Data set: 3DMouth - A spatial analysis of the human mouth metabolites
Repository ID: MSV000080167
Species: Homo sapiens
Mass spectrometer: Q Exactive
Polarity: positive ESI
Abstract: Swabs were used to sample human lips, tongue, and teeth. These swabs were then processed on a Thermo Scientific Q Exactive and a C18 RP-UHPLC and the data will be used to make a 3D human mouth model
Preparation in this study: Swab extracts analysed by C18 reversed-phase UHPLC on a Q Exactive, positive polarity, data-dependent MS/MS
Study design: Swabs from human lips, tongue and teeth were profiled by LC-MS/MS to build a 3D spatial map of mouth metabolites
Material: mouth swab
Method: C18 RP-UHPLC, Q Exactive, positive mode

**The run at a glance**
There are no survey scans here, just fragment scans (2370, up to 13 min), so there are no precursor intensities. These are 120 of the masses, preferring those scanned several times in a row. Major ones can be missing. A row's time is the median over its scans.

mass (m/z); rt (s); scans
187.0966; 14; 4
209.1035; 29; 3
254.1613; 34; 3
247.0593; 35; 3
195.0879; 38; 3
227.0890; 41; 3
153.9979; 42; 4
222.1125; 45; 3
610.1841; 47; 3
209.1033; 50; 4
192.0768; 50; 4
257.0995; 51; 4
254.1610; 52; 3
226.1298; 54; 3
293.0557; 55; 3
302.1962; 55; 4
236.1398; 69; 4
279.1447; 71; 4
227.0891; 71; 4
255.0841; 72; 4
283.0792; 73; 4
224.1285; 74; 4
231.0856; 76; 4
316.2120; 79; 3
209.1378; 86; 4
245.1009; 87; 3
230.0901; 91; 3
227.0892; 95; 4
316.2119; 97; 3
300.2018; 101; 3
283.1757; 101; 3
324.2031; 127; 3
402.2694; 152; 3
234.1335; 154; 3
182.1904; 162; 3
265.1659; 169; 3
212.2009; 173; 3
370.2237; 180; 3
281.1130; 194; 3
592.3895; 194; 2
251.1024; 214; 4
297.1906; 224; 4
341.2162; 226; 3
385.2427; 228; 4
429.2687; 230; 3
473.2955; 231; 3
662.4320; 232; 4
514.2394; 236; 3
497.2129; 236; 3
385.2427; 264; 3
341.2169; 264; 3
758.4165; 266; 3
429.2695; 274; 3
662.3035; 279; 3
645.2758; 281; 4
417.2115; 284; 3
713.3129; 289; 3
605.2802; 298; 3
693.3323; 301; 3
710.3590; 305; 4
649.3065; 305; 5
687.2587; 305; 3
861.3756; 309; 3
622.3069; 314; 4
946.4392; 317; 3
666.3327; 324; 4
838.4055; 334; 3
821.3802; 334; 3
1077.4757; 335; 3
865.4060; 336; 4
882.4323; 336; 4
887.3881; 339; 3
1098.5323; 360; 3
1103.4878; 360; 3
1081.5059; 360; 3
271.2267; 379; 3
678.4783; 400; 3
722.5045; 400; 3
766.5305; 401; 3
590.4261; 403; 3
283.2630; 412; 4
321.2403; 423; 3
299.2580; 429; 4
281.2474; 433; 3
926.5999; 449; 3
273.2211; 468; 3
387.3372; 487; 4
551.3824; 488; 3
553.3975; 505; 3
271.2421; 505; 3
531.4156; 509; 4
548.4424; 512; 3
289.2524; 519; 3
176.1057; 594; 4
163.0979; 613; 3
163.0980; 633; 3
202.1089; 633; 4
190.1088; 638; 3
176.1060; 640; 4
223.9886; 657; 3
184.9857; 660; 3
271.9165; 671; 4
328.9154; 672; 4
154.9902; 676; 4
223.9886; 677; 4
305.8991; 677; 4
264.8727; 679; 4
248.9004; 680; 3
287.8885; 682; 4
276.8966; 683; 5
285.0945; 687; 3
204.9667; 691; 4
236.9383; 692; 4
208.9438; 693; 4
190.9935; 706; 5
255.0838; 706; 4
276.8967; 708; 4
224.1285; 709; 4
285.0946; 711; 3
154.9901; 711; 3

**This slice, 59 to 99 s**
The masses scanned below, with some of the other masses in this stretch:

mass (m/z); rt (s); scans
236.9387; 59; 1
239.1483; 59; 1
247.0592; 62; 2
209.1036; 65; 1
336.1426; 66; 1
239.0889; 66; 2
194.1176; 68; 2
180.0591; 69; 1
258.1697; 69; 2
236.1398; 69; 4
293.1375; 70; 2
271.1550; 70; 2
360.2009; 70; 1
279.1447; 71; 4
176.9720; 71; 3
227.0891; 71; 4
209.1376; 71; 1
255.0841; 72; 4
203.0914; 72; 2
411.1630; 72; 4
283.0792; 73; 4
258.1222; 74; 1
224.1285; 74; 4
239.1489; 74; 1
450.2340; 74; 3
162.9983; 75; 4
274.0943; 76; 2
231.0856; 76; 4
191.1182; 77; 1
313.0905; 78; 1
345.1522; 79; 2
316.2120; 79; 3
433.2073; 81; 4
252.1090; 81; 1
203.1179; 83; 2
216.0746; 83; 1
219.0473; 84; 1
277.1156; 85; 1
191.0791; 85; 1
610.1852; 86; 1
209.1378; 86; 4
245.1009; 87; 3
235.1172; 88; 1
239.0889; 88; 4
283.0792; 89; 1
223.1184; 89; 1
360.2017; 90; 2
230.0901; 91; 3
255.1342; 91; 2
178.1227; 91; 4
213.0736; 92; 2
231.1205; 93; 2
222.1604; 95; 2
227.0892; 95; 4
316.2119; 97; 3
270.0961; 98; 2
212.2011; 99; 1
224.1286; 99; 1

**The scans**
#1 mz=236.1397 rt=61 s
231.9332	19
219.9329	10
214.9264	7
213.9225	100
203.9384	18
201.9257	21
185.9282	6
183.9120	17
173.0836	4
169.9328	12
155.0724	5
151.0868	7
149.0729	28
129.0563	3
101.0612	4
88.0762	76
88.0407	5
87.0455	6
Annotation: Ion formula probably C12H18N3O2+. This spectrum alone may not be enough to confirm it. Much of the strong signal is not assigned to this ion.

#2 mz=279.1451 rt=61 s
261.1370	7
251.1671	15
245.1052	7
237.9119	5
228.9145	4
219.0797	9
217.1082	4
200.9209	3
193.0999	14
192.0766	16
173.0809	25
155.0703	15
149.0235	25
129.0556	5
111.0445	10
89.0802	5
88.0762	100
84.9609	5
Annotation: Ion C13H19N4O3+, likely [M+H]+ of C13H18N4O3; structure open. (p = 0.85).
Peaks:
- 88.0762 C4H10NO+ (loss of C9H9N3O2)
- 111.0445 C6H7O2+ (loss of C7H12N4O)
- 129.0556 C6H9O3+ (loss of C7H10N4)
- 149.0235 C8H5O3+ (loss of C5H14N4)
- 192.0766 C9H10N3O2+ (loss of C4H9NO)
- 245.1052 C12H13N4O2+

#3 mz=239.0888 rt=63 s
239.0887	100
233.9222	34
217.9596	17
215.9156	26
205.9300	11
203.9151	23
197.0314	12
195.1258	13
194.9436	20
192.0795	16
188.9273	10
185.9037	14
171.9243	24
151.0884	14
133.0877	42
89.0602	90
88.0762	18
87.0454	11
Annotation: Composition C10H16NaO5+; not identified further. Another ion of the same compound would help confirm this. Much of the strong signal is not assigned to this ion.

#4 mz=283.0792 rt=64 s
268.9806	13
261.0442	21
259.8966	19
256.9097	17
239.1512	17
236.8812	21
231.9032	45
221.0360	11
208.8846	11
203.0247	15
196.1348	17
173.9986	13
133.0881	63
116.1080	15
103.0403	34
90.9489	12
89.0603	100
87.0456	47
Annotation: Fragments with one fitting formula: 89.0603 C4H9O2+. No confident formula. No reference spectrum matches.

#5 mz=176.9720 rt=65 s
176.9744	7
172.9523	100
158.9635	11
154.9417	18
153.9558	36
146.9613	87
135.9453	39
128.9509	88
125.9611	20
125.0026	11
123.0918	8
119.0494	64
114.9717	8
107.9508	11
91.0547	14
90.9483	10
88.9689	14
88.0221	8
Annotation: Probably not a sample metabolite as such: iron adduct ion, FeC3H7NO4+. (p = 0.94)

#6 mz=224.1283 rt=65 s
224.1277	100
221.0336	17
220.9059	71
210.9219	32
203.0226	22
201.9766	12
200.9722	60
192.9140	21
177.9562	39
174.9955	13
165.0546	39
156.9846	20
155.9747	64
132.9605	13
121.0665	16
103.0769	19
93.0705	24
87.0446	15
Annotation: Ion formula probably C12H18NO3+. A better scan would help confirm this. Much of the strong signal is not assigned to this ion.

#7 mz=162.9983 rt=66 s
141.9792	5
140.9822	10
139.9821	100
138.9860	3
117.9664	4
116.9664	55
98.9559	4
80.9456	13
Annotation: Likely inorganic or metal-containing ion. (p = 0.80)

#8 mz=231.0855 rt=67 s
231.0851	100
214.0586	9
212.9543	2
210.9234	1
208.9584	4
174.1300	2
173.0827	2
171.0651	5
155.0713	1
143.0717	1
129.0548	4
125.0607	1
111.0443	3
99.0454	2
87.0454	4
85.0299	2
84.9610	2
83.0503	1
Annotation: Ion C9H12N4NaO2+, likely [M+Na]+ of C9H12N4O2; structure open. A better scan would help confirm this. (p = 0.82).
Peaks:
- 83.0503 C5H7O+ (loss of C4H5N4NaO)
- 111.0443 C6H7O2+ (loss of C3H5N4Na)
- 125.0607 C7H9O2+ (loss of C2H3N4Na)
- 129.0548 C7H8NNa+•
- 171.0651 C7H8N4Na+ (loss of C2H4O2)
- 173.0827 C9H9N4+
- 214.0586 C9H9N3NaO2+ (loss of NH3)
- 231.0851 C9H12N4NaO2+ (precursor)

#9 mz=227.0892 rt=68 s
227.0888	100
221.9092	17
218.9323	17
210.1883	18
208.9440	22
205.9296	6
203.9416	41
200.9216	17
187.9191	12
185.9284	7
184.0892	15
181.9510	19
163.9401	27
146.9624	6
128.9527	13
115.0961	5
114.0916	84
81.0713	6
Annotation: Likely inorganic or metal-containing ion. A better scan would help confirm this. (p = 0.78)

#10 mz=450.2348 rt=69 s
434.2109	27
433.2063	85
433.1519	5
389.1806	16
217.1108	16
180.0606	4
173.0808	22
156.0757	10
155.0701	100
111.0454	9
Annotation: [M+NH4]+ of C20H32O10, probably 1,4,7,14,17,20-hexaoxacyclohexacosane-8,13,21,26-tetrone, O=C1CCCCC(=O)OCCOCCOC(=O)CCCCC(=O)OCCOCCO1. (p = 0.73). Likely class: Carboxylic acids and derivatives.
Structure candidates for C20H32O10 [M+NH4]+, most likely first:
- 1,4,7,14,17,20-hexaoxacyclohexacosane-8,13,21,26-tetrone, O=C1CCCCC(=O)OCCOCCOC(=O)CCCCC(=O)OCCOCCO1 (73%)
- other (27%)
Peaks:
- 173.0808 C8H13O4+
- 217.1108 C13H15NO2+•
- 389.1806 C18H29O9+ (loss of C2H7NO)
- 433.2063 C20H33O10+ (loss of NH3)

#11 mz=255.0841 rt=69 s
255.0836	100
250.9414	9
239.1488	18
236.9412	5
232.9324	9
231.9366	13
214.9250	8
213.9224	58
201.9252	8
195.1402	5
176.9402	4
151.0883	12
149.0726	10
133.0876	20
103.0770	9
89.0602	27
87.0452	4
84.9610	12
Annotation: Ion formula probably C10H16NaO6+. Much of the strong signal is not assigned to this ion.

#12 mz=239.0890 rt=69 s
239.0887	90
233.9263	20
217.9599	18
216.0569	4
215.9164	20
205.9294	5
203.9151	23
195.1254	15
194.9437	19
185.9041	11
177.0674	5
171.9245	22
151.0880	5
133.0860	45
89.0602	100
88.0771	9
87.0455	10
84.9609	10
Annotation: Composition C10H16NaO5+; not identified further. Another ion of the same compound would help confirm this.

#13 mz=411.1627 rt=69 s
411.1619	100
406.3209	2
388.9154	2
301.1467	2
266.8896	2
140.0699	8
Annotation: Ion formula probably C22H21F2N4O2+. (p = 0.51).
Structure candidates for C22H20F2N4O2 [M+H]+, most likely first:
- CC(=O)NCC1(C(=O)Nc2cc3c(C=Cc4ccc(F)cc4)n[nH]c3cc2F)CC1 (15%)
- other (85%)

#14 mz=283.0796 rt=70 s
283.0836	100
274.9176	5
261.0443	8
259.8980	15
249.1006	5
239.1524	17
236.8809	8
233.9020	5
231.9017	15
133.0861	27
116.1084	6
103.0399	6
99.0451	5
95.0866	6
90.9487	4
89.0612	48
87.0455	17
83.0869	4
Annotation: Fragments with one fitting formula: 103.0399 C4H7O3+, 99.0451 C5H7O2+, 95.0866 C7H11+. No confident formula. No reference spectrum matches.

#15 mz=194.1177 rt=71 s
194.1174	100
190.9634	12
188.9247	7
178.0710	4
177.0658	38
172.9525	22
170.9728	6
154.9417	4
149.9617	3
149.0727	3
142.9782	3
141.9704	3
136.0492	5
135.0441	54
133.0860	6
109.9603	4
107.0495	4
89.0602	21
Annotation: Composition C11H16NO2+; not identified further.

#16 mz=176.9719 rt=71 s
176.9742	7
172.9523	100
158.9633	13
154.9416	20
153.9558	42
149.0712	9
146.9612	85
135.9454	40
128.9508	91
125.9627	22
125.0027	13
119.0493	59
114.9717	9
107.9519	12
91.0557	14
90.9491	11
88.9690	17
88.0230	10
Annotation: Probably not a sample metabolite as such: iron adduct ion, FeC3H7NO4+. (p = 0.94)

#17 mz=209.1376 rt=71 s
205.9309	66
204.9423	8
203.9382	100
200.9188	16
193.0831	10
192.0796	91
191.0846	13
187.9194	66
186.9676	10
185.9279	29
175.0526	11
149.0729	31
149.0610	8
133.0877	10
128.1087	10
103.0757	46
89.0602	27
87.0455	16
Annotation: Ion C9H21O5+, likely [M+H]+ of C9H20O5; structure open. Much of the strong signal is not assigned to this ion.

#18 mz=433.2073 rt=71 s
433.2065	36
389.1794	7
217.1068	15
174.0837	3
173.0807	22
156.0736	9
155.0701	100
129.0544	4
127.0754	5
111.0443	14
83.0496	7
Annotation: Tentatively 1,4,7,14,17,20-hexaoxacyclohexacosane-8,13,21,26-tetrone, O=C1CCCCC(=O)OCCOCCOC(=O)CCCCC(=O)OCCOCCO1 (C20H32O10, [M+H]+). (p = 0.67). Likely class: Carboxylic acids and derivatives.
Structure candidates for C20H32O10 [M+H]+, most likely first:
- 1,4,7,14,17,20-hexaoxacyclohexacosane-8,13,21,26-tetrone, O=C1CCCCC(=O)OCCOCCOC(=O)CCCCC(=O)OCCOCCO1 (67%)
- other (33%)
Peaks:
- 83.0496 C5H7O+
- 111.0443 C6H7O2+
- 127.0754 C7H11O2+
- 129.0544 C6H9O3+
- 173.0807 C8H13O4+
- 217.1068 C10H17O5+
- 389.1794 C18H29O9+ (loss of C2H4O)
- 433.2065 C20H33O10+ (precursor)

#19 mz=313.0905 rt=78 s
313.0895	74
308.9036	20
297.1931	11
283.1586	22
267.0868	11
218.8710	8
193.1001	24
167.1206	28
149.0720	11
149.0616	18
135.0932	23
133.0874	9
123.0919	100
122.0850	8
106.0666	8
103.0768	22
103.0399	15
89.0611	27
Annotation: Neutral losses: CH2O2 to 267.0868. Fragments with one fitting formula: 123.0919 C7H11N2+, 103.0399 C4H7O3+. No confident formula. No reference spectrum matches.

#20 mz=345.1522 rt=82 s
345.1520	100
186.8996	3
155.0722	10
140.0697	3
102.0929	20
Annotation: Ion formula probably C14H26NaO8+. Another ion of the same compound would help confirm this.

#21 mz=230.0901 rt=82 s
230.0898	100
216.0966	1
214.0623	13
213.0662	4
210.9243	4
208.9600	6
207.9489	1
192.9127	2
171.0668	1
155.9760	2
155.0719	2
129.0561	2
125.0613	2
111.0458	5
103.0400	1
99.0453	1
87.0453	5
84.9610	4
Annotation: Composition C10H13N3NaO2+; not identified further. Another ion of the same compound would help confirm this.

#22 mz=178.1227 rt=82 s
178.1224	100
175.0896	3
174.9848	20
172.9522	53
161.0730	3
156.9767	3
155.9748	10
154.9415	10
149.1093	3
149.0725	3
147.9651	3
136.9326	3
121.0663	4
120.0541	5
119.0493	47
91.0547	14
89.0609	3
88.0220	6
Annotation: Composition C11H16NO+; not identified further.

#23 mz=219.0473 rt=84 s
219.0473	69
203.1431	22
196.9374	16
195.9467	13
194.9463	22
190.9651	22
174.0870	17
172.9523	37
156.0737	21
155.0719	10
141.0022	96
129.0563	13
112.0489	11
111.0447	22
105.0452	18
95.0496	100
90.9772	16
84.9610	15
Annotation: [M+H]+ of C12H10O2S: Diphenylsulfone, O=S(=O)(c1ccccc1)c1ccccc1, or an isomer much like it.

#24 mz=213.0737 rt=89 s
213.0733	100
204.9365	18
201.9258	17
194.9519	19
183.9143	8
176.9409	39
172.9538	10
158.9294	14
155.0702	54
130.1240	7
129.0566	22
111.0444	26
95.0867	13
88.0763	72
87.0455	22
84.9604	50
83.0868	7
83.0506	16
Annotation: Ion formula probably C8H14NaO5+. A better scan would help confirm this.

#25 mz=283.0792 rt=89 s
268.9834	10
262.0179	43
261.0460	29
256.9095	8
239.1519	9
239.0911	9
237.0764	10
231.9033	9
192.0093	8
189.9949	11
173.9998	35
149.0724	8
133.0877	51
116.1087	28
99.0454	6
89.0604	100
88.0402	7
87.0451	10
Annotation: Fragments with one fitting formula: 89.0604 C4H9O2+, 88.0402 C3H6NO2+, 87.0451 C4H7O2+. No confident formula. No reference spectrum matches.

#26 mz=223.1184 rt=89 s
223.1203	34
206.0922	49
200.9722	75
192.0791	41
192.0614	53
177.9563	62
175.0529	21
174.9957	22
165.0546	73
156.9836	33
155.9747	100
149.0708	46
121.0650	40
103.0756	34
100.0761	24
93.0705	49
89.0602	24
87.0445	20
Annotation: Ion formula probably C9H19O6+. A better scan would help confirm this. Much of the strong signal is not assigned to this ion.

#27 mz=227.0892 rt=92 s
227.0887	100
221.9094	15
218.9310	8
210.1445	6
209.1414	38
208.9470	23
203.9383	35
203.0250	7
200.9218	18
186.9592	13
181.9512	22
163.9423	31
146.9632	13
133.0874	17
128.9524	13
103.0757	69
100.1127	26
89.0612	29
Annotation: Likely inorganic or metal-containing ion. A better scan would help confirm this. (p = 0.78)

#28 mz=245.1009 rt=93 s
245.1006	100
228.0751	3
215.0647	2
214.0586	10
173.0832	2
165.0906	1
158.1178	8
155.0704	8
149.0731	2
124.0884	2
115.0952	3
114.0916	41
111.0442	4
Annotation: Ion formula probably C10H14N4NaO2+. A better scan would help confirm this. (p = 0.80).
Peaks:
- 111.0442 C6H7O2+ (loss of C4H7N4Na)
- 114.0916 C6H12NO+ (loss of C4H2N3NaO)
- 173.0832 C9H9N4+
- 214.0586 C9H9N3NaO2+ (loss of CH5N)
- 228.0751 C10H11N3NaO2+ (loss of NH3)
- 245.1006 C10H14N4NaO2+ (precursor)

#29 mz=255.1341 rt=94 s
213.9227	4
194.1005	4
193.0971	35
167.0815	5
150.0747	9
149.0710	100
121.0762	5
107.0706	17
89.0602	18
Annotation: Tentatively Cc1ccc(NC(=O)OCCOCCO)cc1N or a related isomer (C12H18N2O4, [M+H]+). (p = 0.51). Likely class: Benzene and substituted derivatives.
Structure candidates for C12H18N2O4 [M+H]+, most likely first:
- Cc1ccc(NC(=O)OCCOCCO)cc1N (39%)
- Cc1ccc(N)cc1NC(=O)OCCOCCO (21%)
- Cc1c(N)cccc1NC(=O)OCCOCCO (15%)
- other (25%)
Peaks:
- 89.0602 C4H9O2+ (loss of C8H10N2O2)
- 107.0706 C4H11O3+ (loss of C8H8N2O)
- 121.0762 C7H9N2+ (loss of C5H10O4)
- 149.0710 C8H9N2O+ (loss of C4H10O3)
- 167.0815 C8H11N2O2+ (loss of C4H8O2)
- 193.0971 C10H13N2O2+ (loss of C2H6O2)

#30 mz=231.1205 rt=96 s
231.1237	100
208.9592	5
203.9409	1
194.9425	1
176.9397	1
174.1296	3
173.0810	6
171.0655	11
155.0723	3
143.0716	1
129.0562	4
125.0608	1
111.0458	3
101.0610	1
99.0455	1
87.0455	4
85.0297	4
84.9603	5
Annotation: No confident formula. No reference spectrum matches.

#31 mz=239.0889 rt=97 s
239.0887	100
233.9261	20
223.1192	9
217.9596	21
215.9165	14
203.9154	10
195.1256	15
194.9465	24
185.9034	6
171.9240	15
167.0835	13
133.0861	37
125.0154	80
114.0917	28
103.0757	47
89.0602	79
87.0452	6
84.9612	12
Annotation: Composition C10H16NaO5+; not identified further. Another ion of the same compound would help confirm this.

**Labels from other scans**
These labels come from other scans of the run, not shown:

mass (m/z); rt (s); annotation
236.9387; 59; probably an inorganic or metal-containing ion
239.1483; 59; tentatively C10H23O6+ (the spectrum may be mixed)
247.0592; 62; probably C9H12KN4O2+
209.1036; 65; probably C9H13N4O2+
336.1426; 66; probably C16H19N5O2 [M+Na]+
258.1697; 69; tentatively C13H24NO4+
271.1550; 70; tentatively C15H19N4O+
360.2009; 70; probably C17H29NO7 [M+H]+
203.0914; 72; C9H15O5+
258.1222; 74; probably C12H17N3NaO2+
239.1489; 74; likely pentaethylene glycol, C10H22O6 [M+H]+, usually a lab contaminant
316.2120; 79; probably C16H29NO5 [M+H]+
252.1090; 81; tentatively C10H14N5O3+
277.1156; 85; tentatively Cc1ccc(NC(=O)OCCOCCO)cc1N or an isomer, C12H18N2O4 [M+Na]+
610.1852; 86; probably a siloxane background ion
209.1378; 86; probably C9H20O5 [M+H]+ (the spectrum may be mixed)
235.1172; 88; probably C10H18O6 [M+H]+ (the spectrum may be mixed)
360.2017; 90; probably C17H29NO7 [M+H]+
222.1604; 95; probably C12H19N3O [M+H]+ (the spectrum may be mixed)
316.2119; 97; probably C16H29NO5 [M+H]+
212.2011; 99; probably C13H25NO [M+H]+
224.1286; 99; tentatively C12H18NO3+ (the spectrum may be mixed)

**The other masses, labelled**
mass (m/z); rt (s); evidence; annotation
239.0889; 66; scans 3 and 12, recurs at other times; probably C10H16NaO5+ (the spectrum may be mixed) (perhaps background, or a peak's tail)
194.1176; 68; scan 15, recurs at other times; probably C11H16NO2+ (perhaps background, or a peak's tail)
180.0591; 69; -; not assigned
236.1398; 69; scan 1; tentatively C12H18N3O2+ (the spectrum may be mixed)
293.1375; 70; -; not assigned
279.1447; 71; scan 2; probably C13H18N4O3 [M+H]+
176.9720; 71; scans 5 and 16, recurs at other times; probably an iron adduct ion (perhaps background, or a peak's tail)
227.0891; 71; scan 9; probably an inorganic or metal-containing ion
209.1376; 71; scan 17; probably C9H20O5 [M+H]+ (the spectrum may be mixed)
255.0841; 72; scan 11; tentatively C10H16NaO6+ (the spectrum may be mixed)
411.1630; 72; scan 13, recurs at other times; tentatively C22H21F2N4O2+ (perhaps background, or a peak's tail)
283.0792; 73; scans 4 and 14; not assigned
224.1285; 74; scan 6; tentatively C12H18NO3+ (the spectrum may be mixed)
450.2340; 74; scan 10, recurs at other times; likely 1,4,7,14,17,20-hexaoxacyclohexacosane-8,13,21,26-tetrone, C20H32O10 [M+NH4]+, usually a lab contaminant (perhaps background, or a peak's tail)
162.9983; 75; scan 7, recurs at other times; probably an inorganic or metal-containing ion (perhaps background, or a peak's tail)
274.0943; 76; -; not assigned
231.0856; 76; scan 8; probably C9H12N4O2 [M+Na]+
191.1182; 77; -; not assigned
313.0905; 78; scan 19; not assigned
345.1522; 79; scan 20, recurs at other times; tentatively C14H26NaO8+ (perhaps background, or a peak's tail)
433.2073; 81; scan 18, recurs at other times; tentatively 1,4,7,14,17,20-hexaoxacyclohexacosane-8,13,21,26-tetrone, C20H32O10 [M+H]+, usually a lab contaminant (perhaps background, or a peak's tail)
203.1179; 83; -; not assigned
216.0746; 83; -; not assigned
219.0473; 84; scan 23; likely Diphenylsulfone or an isomer, C12H10O2S [M+H]+, usually a lab contaminant
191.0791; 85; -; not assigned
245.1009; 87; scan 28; tentatively C10H14N4NaO2+
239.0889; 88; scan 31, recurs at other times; probably C10H16NaO5+ (perhaps background, or a peak's tail)
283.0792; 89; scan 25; not assigned
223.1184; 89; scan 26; tentatively C9H19O6+ (the spectrum may be mixed)
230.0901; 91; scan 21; probably C10H13N3NaO2+
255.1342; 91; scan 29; tentatively Cc1ccc(NC(=O)OCCOCCO)cc1N or an isomer, C12H18N2O4 [M+H]+
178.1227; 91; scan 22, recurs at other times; probably C11H16NO+ (perhaps background, or a peak's tail)
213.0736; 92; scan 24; tentatively C8H14NaO5+
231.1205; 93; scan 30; not assigned
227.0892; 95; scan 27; probably an inorganic or metal-containing ion
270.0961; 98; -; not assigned